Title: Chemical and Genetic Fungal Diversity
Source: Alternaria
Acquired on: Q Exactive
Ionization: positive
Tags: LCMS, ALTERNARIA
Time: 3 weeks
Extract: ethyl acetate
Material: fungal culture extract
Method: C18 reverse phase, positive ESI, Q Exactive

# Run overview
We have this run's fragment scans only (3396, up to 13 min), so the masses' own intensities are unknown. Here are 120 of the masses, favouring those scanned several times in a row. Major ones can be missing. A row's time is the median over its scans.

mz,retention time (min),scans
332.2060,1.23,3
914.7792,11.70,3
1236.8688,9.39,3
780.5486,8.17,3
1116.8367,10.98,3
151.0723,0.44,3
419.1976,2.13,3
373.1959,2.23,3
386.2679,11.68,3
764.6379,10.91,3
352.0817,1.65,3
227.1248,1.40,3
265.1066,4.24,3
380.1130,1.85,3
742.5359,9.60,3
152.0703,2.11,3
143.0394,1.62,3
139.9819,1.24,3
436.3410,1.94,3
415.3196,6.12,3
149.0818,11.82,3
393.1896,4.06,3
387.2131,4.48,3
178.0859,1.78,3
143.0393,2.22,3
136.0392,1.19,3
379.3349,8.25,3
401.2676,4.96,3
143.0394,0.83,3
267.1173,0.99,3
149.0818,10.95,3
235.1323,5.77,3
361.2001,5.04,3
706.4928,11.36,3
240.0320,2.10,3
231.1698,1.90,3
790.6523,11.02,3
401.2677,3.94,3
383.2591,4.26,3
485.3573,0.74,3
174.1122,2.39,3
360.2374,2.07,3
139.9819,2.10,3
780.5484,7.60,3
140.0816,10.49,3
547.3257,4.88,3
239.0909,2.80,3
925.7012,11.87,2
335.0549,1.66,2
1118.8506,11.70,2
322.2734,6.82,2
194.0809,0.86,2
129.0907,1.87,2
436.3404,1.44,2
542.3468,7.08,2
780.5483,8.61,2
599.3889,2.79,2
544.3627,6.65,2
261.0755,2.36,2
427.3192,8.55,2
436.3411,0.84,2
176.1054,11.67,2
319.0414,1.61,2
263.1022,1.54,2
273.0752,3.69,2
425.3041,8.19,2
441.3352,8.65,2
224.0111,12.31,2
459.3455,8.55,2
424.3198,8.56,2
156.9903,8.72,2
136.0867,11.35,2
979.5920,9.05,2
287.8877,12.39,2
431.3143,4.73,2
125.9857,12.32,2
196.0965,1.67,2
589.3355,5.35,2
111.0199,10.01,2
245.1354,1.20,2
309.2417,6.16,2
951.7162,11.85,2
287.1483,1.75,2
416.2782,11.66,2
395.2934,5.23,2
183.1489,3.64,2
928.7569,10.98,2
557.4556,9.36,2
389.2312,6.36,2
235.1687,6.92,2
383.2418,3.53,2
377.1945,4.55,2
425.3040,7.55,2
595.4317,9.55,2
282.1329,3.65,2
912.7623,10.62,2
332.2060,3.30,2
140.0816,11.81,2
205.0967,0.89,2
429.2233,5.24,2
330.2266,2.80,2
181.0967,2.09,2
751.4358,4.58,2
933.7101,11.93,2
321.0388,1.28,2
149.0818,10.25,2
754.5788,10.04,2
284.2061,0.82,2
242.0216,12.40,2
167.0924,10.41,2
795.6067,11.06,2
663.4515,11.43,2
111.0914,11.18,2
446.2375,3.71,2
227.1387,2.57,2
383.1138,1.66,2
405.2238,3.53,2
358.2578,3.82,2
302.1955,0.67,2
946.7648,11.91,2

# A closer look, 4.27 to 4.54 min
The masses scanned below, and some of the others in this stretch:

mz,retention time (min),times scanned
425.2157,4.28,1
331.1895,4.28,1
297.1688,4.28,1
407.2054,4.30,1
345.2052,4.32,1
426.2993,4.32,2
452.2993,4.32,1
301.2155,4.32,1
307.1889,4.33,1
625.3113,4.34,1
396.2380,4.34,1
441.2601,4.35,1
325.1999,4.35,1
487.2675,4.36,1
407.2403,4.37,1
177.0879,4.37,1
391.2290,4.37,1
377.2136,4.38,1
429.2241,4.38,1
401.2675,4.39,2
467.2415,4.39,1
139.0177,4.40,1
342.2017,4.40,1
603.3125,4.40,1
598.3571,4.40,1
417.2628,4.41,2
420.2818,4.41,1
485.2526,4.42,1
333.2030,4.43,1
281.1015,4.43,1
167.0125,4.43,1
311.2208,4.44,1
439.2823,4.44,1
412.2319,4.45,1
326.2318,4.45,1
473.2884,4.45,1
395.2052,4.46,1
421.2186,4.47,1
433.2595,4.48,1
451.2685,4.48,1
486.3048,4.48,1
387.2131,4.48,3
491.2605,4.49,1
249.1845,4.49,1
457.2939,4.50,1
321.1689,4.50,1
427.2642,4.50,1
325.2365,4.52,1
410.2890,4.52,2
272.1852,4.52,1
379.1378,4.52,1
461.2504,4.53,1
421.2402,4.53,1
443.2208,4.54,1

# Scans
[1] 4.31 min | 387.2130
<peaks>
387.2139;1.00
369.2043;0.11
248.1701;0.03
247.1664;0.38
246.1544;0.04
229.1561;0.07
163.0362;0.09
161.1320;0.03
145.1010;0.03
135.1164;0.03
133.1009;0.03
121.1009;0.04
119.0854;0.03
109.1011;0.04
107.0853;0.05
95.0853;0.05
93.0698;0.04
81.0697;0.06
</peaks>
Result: Ion C21H32NaO5+, likely [M+Na]+ of C21H32O5; structure open.
Peak formulas, by exact mass:
  387.2139 C21H32NaO5+ (precursor)
  369.2043 C21H30NaO4+ loss of H2O
  247.1664 C14H24NaO2+ loss of C7H8O3
  229.1561 C14H22NaO+ loss of C7H10O4
  163.0362 C7H8NaO3+
  161.1320 C12H17+
  145.1010 C11H13+
  135.1164 C10H15+
  119.0854 C9H11+
  109.1011 C8H13+
  107.0853 C8H11+
  95.0853 C7H11+
  93.0698 C7H9+
  81.0697 C6H9+

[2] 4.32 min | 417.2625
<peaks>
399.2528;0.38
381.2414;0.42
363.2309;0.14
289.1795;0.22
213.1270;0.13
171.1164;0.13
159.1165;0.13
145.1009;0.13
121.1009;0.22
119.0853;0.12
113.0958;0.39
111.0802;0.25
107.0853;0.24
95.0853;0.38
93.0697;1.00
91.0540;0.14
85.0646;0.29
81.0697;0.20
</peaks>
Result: Composition C25H37O5+; not identified further.
Peak formulas, by exact mass:
  399.2528 C25H35O4+ loss of H2O
  381.2414 C25H33O3+ loss of 2 H2O
  363.2309 C25H31O2+ loss of 3 H2O
  289.1795 C18H25O3+ loss of C7H12O2
  213.1270 C15H17O+
  171.1164 C13H15+
  159.1165 C12H15+
  145.1009 C11H13+
  119.0853 C9H11+
  113.0958 C7H13O+
  111.0802 C7H11O+
  107.0853 C8H11+
  95.0853 C7H11+
  93.0697 C7H9+
  91.0540 C7H7+
  85.0646 C5H9O+
  81.0697 C6H9+

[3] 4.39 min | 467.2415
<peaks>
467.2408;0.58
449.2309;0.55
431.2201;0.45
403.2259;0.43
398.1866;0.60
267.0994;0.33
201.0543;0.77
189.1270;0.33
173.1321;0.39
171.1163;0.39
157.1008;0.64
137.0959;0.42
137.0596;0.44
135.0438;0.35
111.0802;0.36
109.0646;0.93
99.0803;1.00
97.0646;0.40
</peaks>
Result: Tentative composition C28H35O6+.
Peak formulas, by exact mass:
  467.2408 C28H35O6+ (precursor)
  449.2309 C28H33O5+ loss of H2O
  431.2201 C28H31O4+ loss of 2 H2O
  403.2259 C27H31O3+ loss of CH2O2 + H2O
  398.1866 C27H26O3+•
  201.0543 C12H9O3+
  189.1270 C13H17O+
  173.1321 C13H17+
  171.1163 C13H15+
  157.1008 C12H13+
  137.0959 C9H13O+
  137.0596 C8H9O2+
  135.0438 C8H7O2+
  111.0802 C7H11O+
  109.0646 C7H9O+
  99.0803 C6H11O+
  97.0646 C6H9O+

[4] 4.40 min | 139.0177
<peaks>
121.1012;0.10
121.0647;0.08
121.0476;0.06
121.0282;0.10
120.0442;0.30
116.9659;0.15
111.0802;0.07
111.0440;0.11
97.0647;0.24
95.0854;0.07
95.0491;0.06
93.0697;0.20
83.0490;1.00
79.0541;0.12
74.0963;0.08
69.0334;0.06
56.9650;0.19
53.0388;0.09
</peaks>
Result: Likely calcium adduct ion: CaC4H7N2O+. This scan alone may not settle the call.

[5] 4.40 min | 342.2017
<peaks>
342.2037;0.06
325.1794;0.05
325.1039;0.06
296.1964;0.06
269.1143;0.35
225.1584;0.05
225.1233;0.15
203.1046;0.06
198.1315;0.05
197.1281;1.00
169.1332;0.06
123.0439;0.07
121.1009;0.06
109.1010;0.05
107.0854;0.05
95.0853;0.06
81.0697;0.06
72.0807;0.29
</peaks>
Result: Ion C16H28N3O5+, likely [M+H]+ of C16H27N3O5; structure open.
Peak formulas, by exact mass:
  342.2037 C16H28N3O5+ (precursor)
  296.1964 C15H26N3O3+ loss of CH2O2
  225.1584 C12H21N2O2+ loss of C4H7NO3
  225.1233 C11H17N2O3+ loss of C5H11NO2
  197.1281 C10H17N2O2+ loss of C6H11NO3
  169.1332 C9H17N2O+ loss of C7H11NO4
  123.0439 C7H7O2+
  109.1010 C8H13+
  107.0854 C8H11+
  95.0853 C7H11+
  81.0697 C6H9+
  72.0807 C4H10N+

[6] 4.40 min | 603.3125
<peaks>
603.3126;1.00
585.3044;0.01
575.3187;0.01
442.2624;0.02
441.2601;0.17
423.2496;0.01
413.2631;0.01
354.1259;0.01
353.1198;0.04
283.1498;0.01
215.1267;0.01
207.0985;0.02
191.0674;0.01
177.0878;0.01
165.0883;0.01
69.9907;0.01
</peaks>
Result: Ion C31H48NaO10+, likely [M+Na]+ of C31H48O10; structure open.
Peak formulas, by exact mass:
  603.3126 C31H48NaO10+ (precursor)
  575.3187 C30H48NaO9+ loss of CO
  441.2601 C25H38NaO5+ loss of C6H10O5
  353.1198 C15H22NaO8+
  215.1267 C11H19O4+
  207.0985 C10H16NaO3+
  191.0674 C9H12NaO3+
  177.0878 C9H14NaO2+

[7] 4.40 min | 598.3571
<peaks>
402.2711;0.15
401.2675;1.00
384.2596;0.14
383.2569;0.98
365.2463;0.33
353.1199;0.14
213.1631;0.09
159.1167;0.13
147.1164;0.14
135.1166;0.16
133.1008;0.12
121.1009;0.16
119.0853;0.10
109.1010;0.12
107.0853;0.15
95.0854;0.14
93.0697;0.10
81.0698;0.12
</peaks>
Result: Appears at about the same time as scan 6, and the two masses fit one molecule, C31H48O10, as [M+Na]+ there and [M+NH4]+ here. The ion is then C31H52NO10+.
Peak formulas, by exact mass:
  401.2675 C25H37O4+ loss of C6H15NO6
  213.1631 C16H21+
  159.1167 C12H15+
  147.1164 C11H15+
  135.1166 C10H15+
  119.0853 C9H11+
  109.1010 C8H13+
  107.0853 C8H11+
  95.0854 C7H11+
  93.0697 C7H9+
  81.0698 C6H9+

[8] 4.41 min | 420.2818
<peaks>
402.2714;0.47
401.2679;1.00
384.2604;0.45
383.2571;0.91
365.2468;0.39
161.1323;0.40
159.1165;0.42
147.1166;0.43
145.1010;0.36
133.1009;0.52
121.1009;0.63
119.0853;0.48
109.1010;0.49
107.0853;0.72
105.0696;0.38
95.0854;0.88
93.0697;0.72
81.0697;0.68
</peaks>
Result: Tentative composition C25H39O5+. What was isolated is the M+1 isotope of that ion.

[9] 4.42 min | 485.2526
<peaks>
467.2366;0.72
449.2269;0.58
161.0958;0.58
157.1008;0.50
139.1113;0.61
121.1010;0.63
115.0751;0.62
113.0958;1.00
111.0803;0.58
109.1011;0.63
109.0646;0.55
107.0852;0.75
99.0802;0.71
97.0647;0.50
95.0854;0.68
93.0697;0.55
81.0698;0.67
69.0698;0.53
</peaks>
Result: Composition C28H37O7+; not identified further.
Peak formulas, by exact mass:
  161.0958 C11H13O+
  157.1008 C12H13+
  139.1113 C9H15O+
  115.0751 C6H11O2+
  113.0958 C7H13O+
  111.0803 C7H11O+
  109.1011 C8H13+
  109.0646 C7H9O+
  107.0852 C8H11+
  99.0802 C6H11O+
  97.0647 C6H9O+
  95.0854 C7H11+
  93.0697 C7H9+
  81.0698 C6H9+
  69.0698 C5H9+

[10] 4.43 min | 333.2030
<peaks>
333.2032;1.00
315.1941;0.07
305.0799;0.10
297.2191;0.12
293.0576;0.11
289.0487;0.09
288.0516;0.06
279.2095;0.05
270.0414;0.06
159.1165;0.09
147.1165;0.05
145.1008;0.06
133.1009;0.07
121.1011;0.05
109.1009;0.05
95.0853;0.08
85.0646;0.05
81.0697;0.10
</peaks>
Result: Composition C18H30NaO4+; not identified further. Another ion of the same compound would help confirm this.
Peak formulas, by exact mass:
  333.2032 C18H30NaO4+ (precursor)
  159.1165 C12H15+
  147.1165 C11H15+ loss of C7H15NaO4
  145.1008 C11H13+
  109.1009 C8H13+
  95.0853 C7H11+
  85.0646 C5H9O+
  81.0697 C6H9+

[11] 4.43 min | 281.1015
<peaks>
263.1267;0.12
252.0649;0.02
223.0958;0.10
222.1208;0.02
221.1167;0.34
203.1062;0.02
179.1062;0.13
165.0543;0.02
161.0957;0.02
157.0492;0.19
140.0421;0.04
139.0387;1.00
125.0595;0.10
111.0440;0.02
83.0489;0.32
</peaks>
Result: Ion C14H17O6+, likely [M+H]+ of C14H16O6; structure open.
Peak formulas, by exact mass:
  223.0958 C12H15O4+ loss of C2H2O2
  179.1062 C11H15O2+ loss of C3H2O4
  157.0492 C7H9O4+ loss of C7H8O2
  139.0387 C7H7O3+ loss of C7H10O3
  125.0595 C7H9O2+ loss of C7H8O4
  83.0489 C5H7O+ loss of C9H10O5

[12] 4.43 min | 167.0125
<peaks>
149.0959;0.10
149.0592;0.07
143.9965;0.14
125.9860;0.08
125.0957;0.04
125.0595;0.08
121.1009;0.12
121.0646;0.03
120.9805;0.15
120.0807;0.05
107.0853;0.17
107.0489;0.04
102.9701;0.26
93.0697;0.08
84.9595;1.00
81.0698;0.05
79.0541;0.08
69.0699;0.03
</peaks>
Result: Likely calcium adduct ion: CaC5H7N2O2+.

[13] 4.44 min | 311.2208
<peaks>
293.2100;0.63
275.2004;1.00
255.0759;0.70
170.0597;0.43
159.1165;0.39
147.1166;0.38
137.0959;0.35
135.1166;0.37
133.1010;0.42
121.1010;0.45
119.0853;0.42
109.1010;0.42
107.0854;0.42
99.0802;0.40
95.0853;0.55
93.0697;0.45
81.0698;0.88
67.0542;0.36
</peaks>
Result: Composition C18H31O4+; not identified further.
Peak formulas, by exact mass:
  293.2100 C18H29O3+ loss of H2O
  275.2004 C18H27O2+ loss of 2 H2O
  159.1165 C12H15+
  147.1166 C11H15+ loss of C7H16O4
  137.0959 C9H13O+ loss of C9H18O3
  135.1166 C10H15+ loss of C8H16O4
  119.0853 C9H11+ loss of C9H20O4
  109.1010 C8H13+
  107.0854 C8H11+
  99.0802 C6H11O+
  95.0853 C7H11+
  93.0697 C7H9+
  81.0698 C6H9+
  67.0542 C5H7+

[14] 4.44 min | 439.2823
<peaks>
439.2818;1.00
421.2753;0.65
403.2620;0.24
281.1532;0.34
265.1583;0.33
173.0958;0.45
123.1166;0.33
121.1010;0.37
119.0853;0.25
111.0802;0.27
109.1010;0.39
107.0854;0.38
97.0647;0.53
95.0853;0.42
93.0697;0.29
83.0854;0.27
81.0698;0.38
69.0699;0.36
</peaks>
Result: Composition C28H39O4+; not identified further.
Peak formulas, by exact mass:
  439.2818 C28H39O4+ (precursor)
  403.2620 C28H35O2+ loss of 2 H2O
  281.1532 C19H21O2+ loss of C9H18O2
  265.1583 C19H21O+ loss of C9H18O3
  173.0958 C12H13O+
  123.1166 C9H15+
  119.0853 C9H11+
  111.0802 C7H11O+
  109.1010 C8H13+
  107.0854 C8H11+
  97.0647 C6H9O+
  95.0853 C7H11+
  93.0697 C7H9+
  83.0854 C6H11+
  81.0698 C6H9+
  69.0699 C5H9+

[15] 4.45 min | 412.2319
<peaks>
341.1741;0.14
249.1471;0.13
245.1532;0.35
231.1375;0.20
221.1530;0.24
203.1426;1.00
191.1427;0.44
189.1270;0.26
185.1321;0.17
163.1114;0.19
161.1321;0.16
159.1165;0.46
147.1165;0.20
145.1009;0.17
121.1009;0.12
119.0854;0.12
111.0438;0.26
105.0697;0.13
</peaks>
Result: Ion C21H34NO7+, likely [M+NH4]+ of C21H30O7; structure open.
Peak formulas, by exact mass:
  341.1741 C21H25O4+
  249.1471 C15H21O3+ loss of C6H13NO4
  245.1532 C16H21O2+ loss of C5H13NO5
  231.1375 C15H19O2+ loss of C6H15NO5
  221.1530 C14H21O2+ loss of C7H13NO5
  203.1426 C14H19O+
  191.1427 C13H19O+
  189.1270 C13H17O+
  185.1321 C14H17+
  163.1114 C11H15O+
  161.1321 C12H17+
  159.1165 C12H15+
  147.1165 C11H15+
  145.1009 C11H13+
  119.0854 C9H11+
  111.0438 C6H7O2+
  105.0697 C8H9+

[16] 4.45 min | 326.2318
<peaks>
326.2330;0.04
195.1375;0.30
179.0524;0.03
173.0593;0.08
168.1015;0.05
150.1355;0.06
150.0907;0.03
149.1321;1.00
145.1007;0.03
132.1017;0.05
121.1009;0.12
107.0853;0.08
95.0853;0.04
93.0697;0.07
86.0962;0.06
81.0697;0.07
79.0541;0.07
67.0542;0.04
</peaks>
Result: Composition C18H32NO4+; not identified further.
Peak formulas, by exact mass:
  326.2330 C18H32NO4+ (precursor)
  195.1375 C12H19O2+ loss of C6H13NO2
  173.0593 C11H9O2+
  168.1015 C9H14NO2+ loss of C9H18O2
  149.1321 C11H17+ loss of C7H15NO4
  132.1017 C6H14NO2+ loss of C12H18O2
  107.0853 C8H11+
  93.0697 C7H9+
  86.0962 C5H12N+
  81.0697 C6H9+
  79.0541 C6H7+

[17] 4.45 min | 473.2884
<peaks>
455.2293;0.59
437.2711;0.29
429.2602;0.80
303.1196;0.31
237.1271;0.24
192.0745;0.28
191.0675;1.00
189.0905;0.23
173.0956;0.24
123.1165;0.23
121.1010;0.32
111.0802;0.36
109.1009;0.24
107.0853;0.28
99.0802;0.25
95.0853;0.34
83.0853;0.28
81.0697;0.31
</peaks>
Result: Tentative composition C28H41O6+.
Peak formulas, by exact mass:
  237.1271 C17H17O+
  189.0905 C12H13O2+
  173.0956 C12H13O+
  123.1165 C9H15+
  111.0802 C7H11O+
  109.1009 C8H13+
  107.0853 C8H11+
  99.0802 C6H11O+
  95.0853 C7H11+
  83.0853 C6H11+
  81.0697 C6H9+

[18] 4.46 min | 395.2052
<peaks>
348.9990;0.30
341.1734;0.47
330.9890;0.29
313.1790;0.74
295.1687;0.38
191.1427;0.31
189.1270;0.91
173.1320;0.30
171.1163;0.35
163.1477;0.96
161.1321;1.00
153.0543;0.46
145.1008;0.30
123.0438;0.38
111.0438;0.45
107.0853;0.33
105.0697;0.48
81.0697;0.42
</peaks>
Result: Appears at about the same time as scan 15, and the two masses fit one molecule, C21H30O7, as [M+NH4]+ there and [M+H]+ here. The ion is then C21H31O7+.
Peak formulas, by exact mass:
  341.1734 C21H25O4+ loss of 3 H2O
  313.1790 C20H25O3+
  295.1687 C20H23O2+
  191.1427 C13H19O+
  189.1270 C13H17O+
  173.1320 C13H17+
  171.1163 C13H15+
  163.1477 C12H19+
  161.1321 C12H17+
  153.0543 C8H9O3+
  145.1008 C11H13+
  123.0438 C7H7O2+
  111.0438 C6H7O2+
  107.0853 C8H11+
  105.0697 C8H9+
  81.0697 C6H9+

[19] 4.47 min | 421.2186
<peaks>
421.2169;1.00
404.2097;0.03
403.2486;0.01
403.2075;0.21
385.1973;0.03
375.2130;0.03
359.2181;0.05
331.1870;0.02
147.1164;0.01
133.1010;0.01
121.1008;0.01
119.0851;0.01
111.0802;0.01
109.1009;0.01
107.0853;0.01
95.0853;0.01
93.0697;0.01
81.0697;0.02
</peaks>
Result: Ion C21H34NaO7+, likely [M+Na]+ of C21H34O7; structure open.
Peak formulas, by exact mass:
  421.2169 C21H34NaO7+ (precursor)
  403.2075 C21H32NaO6+ loss of H2O
  375.2130 C20H32NaO5+ loss of CH2O2
  359.2181 C20H32NaO4+ loss of CH2O3
  331.1870 C18H28NaO4+ loss of C3H6O3
  147.1164 C11H15+
  119.0851 C9H11+
  111.0802 C7H11O+
  109.1009 C8H13+
  107.0853 C8H11+
  95.0853 C7H11+
  93.0697 C7H9+
  81.0697 C6H9+

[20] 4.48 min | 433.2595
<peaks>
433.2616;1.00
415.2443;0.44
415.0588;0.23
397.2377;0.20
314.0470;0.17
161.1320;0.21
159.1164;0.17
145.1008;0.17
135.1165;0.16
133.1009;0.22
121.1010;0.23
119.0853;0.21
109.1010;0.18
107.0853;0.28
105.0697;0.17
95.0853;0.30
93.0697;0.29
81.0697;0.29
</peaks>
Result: Losses from the precursor: 2 H2O to 397.2377. Low-mass fragments fit 161.1320 C12H17+, 159.1164 C12H15+, 145.1008 C11H13+, 135.1165 C10H15+, 119.0853 C9H11+, 109.1010 C8H13+, 107.0853 C8H11+, 105.0697 C8H9+, 95.0853 C7H11+, 93.0697 C7H9+, 81.0697 C6H9+.

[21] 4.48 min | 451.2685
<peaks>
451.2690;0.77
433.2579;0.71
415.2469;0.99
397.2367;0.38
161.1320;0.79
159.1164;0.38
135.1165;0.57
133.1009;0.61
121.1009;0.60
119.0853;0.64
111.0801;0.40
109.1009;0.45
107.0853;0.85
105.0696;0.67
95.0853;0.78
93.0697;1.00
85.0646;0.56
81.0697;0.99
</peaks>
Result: Tentative composition C25H39O7+.
Peak formulas, by exact mass:
  451.2690 C25H39O7+ (precursor)
  433.2579 C25H37O6+ loss of H2O
  415.2469 C25H35O5+ loss of 2 H2O
  397.2367 C25H33O4+ loss of 3 H2O
  161.1320 C12H17+
  159.1164 C12H15+
  135.1165 C10H15+
  119.0853 C9H11+
  111.0801 C7H11O+
  109.1009 C8H13+
  107.0853 C8H11+
  105.0696 C8H9+
  95.0853 C7H11+
  93.0697 C7H9+
  85.0646 C5H9O+
  81.0697 C6H9+

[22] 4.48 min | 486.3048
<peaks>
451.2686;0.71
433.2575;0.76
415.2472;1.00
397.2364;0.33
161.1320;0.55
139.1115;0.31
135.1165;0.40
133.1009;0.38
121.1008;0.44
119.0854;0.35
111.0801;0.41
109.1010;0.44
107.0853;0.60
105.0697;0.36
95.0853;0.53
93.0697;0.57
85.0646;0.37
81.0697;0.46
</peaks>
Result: Ion C25H44NO8+, likely [M+NH4]+ of C25H40O8; structure open.
Peak formulas, by exact mass:
  451.2686 C25H39O7+ loss of H2O + NH3
  433.2575 C25H37O6+ loss of 2 H2O + NH3
  415.2472 C25H35O5+
  397.2364 C25H33O4+
  161.1320 C12H17+
  139.1115 C9H15O+
  135.1165 C10H15+
  119.0854 C9H11+
  111.0801 C7H11O+
  109.1010 C8H13+
  107.0853 C8H11+
  105.0697 C8H9+
  95.0853 C7H11+
  93.0697 C7H9+
  85.0646 C5H9O+
  81.0697 C6H9+

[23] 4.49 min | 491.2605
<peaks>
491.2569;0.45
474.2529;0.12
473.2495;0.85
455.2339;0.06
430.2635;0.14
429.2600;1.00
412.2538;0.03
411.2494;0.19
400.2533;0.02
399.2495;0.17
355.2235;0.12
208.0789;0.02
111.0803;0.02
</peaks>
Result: Elutes with scan 22, and together they fit one molecule, C25H40O8, as [M+NH4]+ there and [M+Na]+ here. That would make the ion C25H40NaO8+.
Peak formulas, by exact mass:
  491.2569 C25H40NaO8+ (precursor)
  473.2495 C25H38NaO7+ loss of H2O
  429.2600 C24H38NaO5+ loss of CH2O3
  411.2494 C24H36NaO4+ loss of CH4O4
  399.2495 C23H36NaO4+ loss of C2H4O4
  355.2235 C21H32NaO3+ loss of C4H8O5

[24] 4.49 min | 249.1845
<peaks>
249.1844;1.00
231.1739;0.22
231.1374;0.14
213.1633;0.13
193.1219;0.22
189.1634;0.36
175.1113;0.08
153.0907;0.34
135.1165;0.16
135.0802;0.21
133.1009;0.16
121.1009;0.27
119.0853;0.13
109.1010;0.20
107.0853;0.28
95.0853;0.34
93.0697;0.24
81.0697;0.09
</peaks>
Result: Composition C16H25O2+; not identified further.
Peak formulas, by exact mass:
  249.1844 C16H25O2+ (precursor)
  231.1739 C16H23O+ loss of H2O
  213.1633 C16H21+ loss of 2 H2O
  193.1219 C12H17O2+ loss of C4H8
  189.1634 C14H21+ loss of C2H4O2
  175.1113 C12H15O+ loss of C4H10O
  153.0907 C9H13O2+ loss of C7H12
  135.1165 C10H15+ loss of C6H10O2
  135.0802 C9H11O+ loss of C7H14O
  119.0853 C9H11+ loss of C7H14O2
  109.1010 C8H13+ loss of C8H12O2
  107.0853 C8H11+ loss of C8H14O2
  95.0853 C7H11+ loss of C9H14O2
  93.0697 C7H9+ loss of C9H16O2
  81.0697 C6H9+ loss of C10H16O2

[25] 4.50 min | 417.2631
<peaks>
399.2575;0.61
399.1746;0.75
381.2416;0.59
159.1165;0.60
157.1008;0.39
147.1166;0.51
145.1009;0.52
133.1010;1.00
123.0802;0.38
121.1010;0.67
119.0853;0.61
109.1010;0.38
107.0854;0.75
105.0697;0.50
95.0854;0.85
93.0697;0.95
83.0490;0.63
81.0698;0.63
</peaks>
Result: Ion C25H37O5+, likely [M+H]+ of C25H36O5; structure open.
Peak formulas, by exact mass:
  381.2416 C25H33O3+ loss of 2 H2O
  159.1165 C12H15+
  157.1008 C12H13+
  147.1166 C11H15+
  145.1009 C11H13+
  123.0802 C8H11O+
  119.0853 C9H11+
  109.1010 C8H13+
  107.0854 C8H11+
  105.0697 C8H9+
  95.0854 C7H11+
  93.0697 C7H9+
  83.0490 C5H7O+
  81.0698 C6H9+

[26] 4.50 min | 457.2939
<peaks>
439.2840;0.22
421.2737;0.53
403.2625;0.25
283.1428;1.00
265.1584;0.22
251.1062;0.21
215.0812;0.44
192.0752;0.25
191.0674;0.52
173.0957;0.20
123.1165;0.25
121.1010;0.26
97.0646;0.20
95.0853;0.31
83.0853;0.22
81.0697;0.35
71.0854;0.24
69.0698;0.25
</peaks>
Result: Tentative composition C28H41O5+.
Peak formulas, by exact mass:
  439.2840 C28H39O4+ loss of H2O
  421.2737 C28H37O3+ loss of 2 H2O
  403.2625 C28H35O2+ loss of 3 H2O
  265.1584 C19H21O+ loss of C9H20O4
  251.1062 C17H15O2+
  173.0957 C12H13O+
  123.1165 C9H15+
  97.0646 C6H9O+
  95.0853 C7H11+
  83.0853 C6H11+
  81.0697 C6H9+
  71.0854 C5H11+
  69.0698 C5H9+

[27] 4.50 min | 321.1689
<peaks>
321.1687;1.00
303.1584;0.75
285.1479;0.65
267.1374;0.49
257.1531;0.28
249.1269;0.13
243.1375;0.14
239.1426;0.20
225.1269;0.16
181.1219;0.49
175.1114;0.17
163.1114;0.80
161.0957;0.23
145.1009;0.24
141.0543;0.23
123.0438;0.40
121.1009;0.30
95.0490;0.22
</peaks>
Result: Ion C18H25O5+, likely [M+H]+ of C18H24O5; structure open.
Peak formulas, by exact mass:
  321.1687 C18H25O5+ (precursor)
  303.1584 C18H23O4+ loss of H2O
  285.1479 C18H21O3+ loss of 2 H2O
  267.1374 C18H19O2+ loss of 3 H2O
  257.1531 C17H21O2+ loss of CH2O2 + H2O
  249.1269 C18H17O+
  243.1375 C16H19O2+ loss of C2H6O3
  239.1426 C17H19O+
  225.1269 C16H17O+
  181.1219 C11H17O2+ loss of C7H8O3
  175.1114 C12H15O+ loss of C6H10O4
  163.1114 C11H15O+ loss of C7H10O4
  161.0957 C11H13O+ loss of C7H12O4
  145.1009 C11H13+ loss of C7H12O5
  141.0543 C7H9O3+ loss of C11H16O2
  123.0438 C7H7O2+ loss of C11H18O3
  95.0490 C6H7O+
Ranked candidates for C18H24O5 [M+H]+:
  CC12CCC3C(CCC4(O)C(O)C(=O)C=CC34O)C1CCC2=O 0.04
  Tricycloalternarene L, CC(CCC(=O)O)C1=CCC2(C)OC3=C(CC12)C(=O)CCC3O 0.03
  Tricycloalternarene a, CC(CCC(=O)O)C1=CCC2(C)OC3=C(CC12)C(=O)C(O)CC3 0.03
  none of these 0.90

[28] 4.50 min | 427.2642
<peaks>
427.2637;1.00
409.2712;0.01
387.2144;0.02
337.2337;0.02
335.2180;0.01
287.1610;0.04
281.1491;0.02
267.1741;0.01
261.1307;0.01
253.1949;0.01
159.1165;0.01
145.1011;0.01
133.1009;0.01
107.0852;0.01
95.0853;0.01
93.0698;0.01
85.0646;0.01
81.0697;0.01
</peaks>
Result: Tentative composition C21H40NaO7+. Another ion of the same compound would help confirm this.
Peak formulas, by exact mass:
  427.2637 C21H40NaO7+ (precursor)
  337.2337 C18H34NaO4+ loss of C3H6O3
  335.2180 C18H32NaO4+ loss of C3H8O3
  261.1307 C10H22NaO6+ loss of C11H18O
  253.1949 C19H25+
  159.1165 C12H15+
  145.1011 C11H13+
  107.0852 C8H11+
  95.0853 C7H11+
  93.0698 C7H9+
  85.0646 C5H9O+
  81.0697 C6H9+

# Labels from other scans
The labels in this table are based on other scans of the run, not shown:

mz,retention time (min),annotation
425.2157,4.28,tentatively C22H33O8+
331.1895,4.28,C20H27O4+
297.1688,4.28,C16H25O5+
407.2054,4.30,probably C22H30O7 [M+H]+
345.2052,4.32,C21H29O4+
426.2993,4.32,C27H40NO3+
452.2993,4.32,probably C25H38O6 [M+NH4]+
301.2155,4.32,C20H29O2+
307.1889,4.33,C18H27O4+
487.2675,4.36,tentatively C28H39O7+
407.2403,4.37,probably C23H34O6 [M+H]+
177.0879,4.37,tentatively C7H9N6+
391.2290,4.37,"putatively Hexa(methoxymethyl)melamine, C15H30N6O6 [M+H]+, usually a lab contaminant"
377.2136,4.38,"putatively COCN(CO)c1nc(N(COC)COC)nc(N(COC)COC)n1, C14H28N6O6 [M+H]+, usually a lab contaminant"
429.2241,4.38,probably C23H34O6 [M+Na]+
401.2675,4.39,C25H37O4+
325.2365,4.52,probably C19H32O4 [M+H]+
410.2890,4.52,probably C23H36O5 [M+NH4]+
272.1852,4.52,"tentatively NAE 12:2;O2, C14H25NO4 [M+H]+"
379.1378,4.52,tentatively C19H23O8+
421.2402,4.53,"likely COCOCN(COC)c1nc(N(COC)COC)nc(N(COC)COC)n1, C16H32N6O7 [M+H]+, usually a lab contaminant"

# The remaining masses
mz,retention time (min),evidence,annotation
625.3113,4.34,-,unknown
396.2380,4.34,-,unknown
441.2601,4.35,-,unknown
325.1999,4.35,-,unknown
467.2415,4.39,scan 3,tentatively C28H35O6+
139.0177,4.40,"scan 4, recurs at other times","probably a calcium adduct ion (perhaps background, or a peak's tail)"
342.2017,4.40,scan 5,probably C16H27N3O5 [M+H]+
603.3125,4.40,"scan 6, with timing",probably [M+Na]+ of the molecule that gives 598.3571 (C31H48O10)
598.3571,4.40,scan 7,probably C31H48O10 [M+NH4]+
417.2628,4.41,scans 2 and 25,probably C25H36O5 [M+H]+
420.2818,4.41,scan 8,perhaps an isotope peak of C25H39O5+
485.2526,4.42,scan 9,C28H37O7+
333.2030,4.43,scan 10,probably C18H30NaO4+
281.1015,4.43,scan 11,probably C14H16O6 [M+H]+
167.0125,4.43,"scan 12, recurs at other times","probably a calcium adduct ion (perhaps background, or a peak's tail)"
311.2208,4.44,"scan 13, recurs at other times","C18H31O4+ (perhaps background, or a peak's tail)"
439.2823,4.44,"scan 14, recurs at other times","C28H39O4+ (perhaps background, or a peak's tail)"
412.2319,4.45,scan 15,probably C21H30O7 [M+NH4]+
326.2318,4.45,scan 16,C18H32NO4+
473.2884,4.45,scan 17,tentatively C28H41O6+
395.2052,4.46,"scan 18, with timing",probably [M+H]+ of the molecule that gives 412.2319 (C21H30O7)
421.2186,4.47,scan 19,probably C21H34O7 [M+Na]+
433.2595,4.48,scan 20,unknown
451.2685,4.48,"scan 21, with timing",probably [M+H-H2O]+ of the molecule that gives 486.3048 (C25H40O8)
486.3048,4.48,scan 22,probably C25H40O8 [M+NH4]+
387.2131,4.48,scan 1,probably C21H32O5 [M+Na]+
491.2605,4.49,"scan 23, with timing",probably [M+Na]+ of the molecule that gives 486.3048 (C25H40O8)
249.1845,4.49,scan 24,C16H25O2+
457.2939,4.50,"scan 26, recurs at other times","tentatively C28H41O5+ (perhaps background, or a peak's tail)"
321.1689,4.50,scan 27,probably C18H24O5 [M+H]+
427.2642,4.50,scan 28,tentatively C21H40NaO7+
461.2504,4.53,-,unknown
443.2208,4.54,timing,"probably [M+Na]+ of the molecule that gives 421.2402 (likely COCOCN(COC)c1nc(N(COC)COC)nc(N(COC)COC)n1), usually a lab contaminant"

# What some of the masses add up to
- At 4.40 min, 2 masses probably come from one molecule, C31H48O10: 598.3571 [M+NH4]+ and 603.3125 [M+Na]+.
- At 4.45 min, 2 masses probably come from one molecule, C21H30O7: 412.2319 [M+NH4]+ and 395.2052 [M+H]+.
- At 4.48 min, 3 masses probably come from one molecule, C25H40O8: 486.3048 [M+NH4]+, 491.2605 [M+Na]+ and 451.2685 [M+H-H2O]+.
- At 4.53 min, 2 masses probably come from one molecule, likely COCOCN(COC)c1nc(N(COC)COC)nc(N(COC)COC)n1 (C16H32N6O7), usually a lab contaminant: 421.2402 [M+H]+ and 443.2208 [M+Na]+.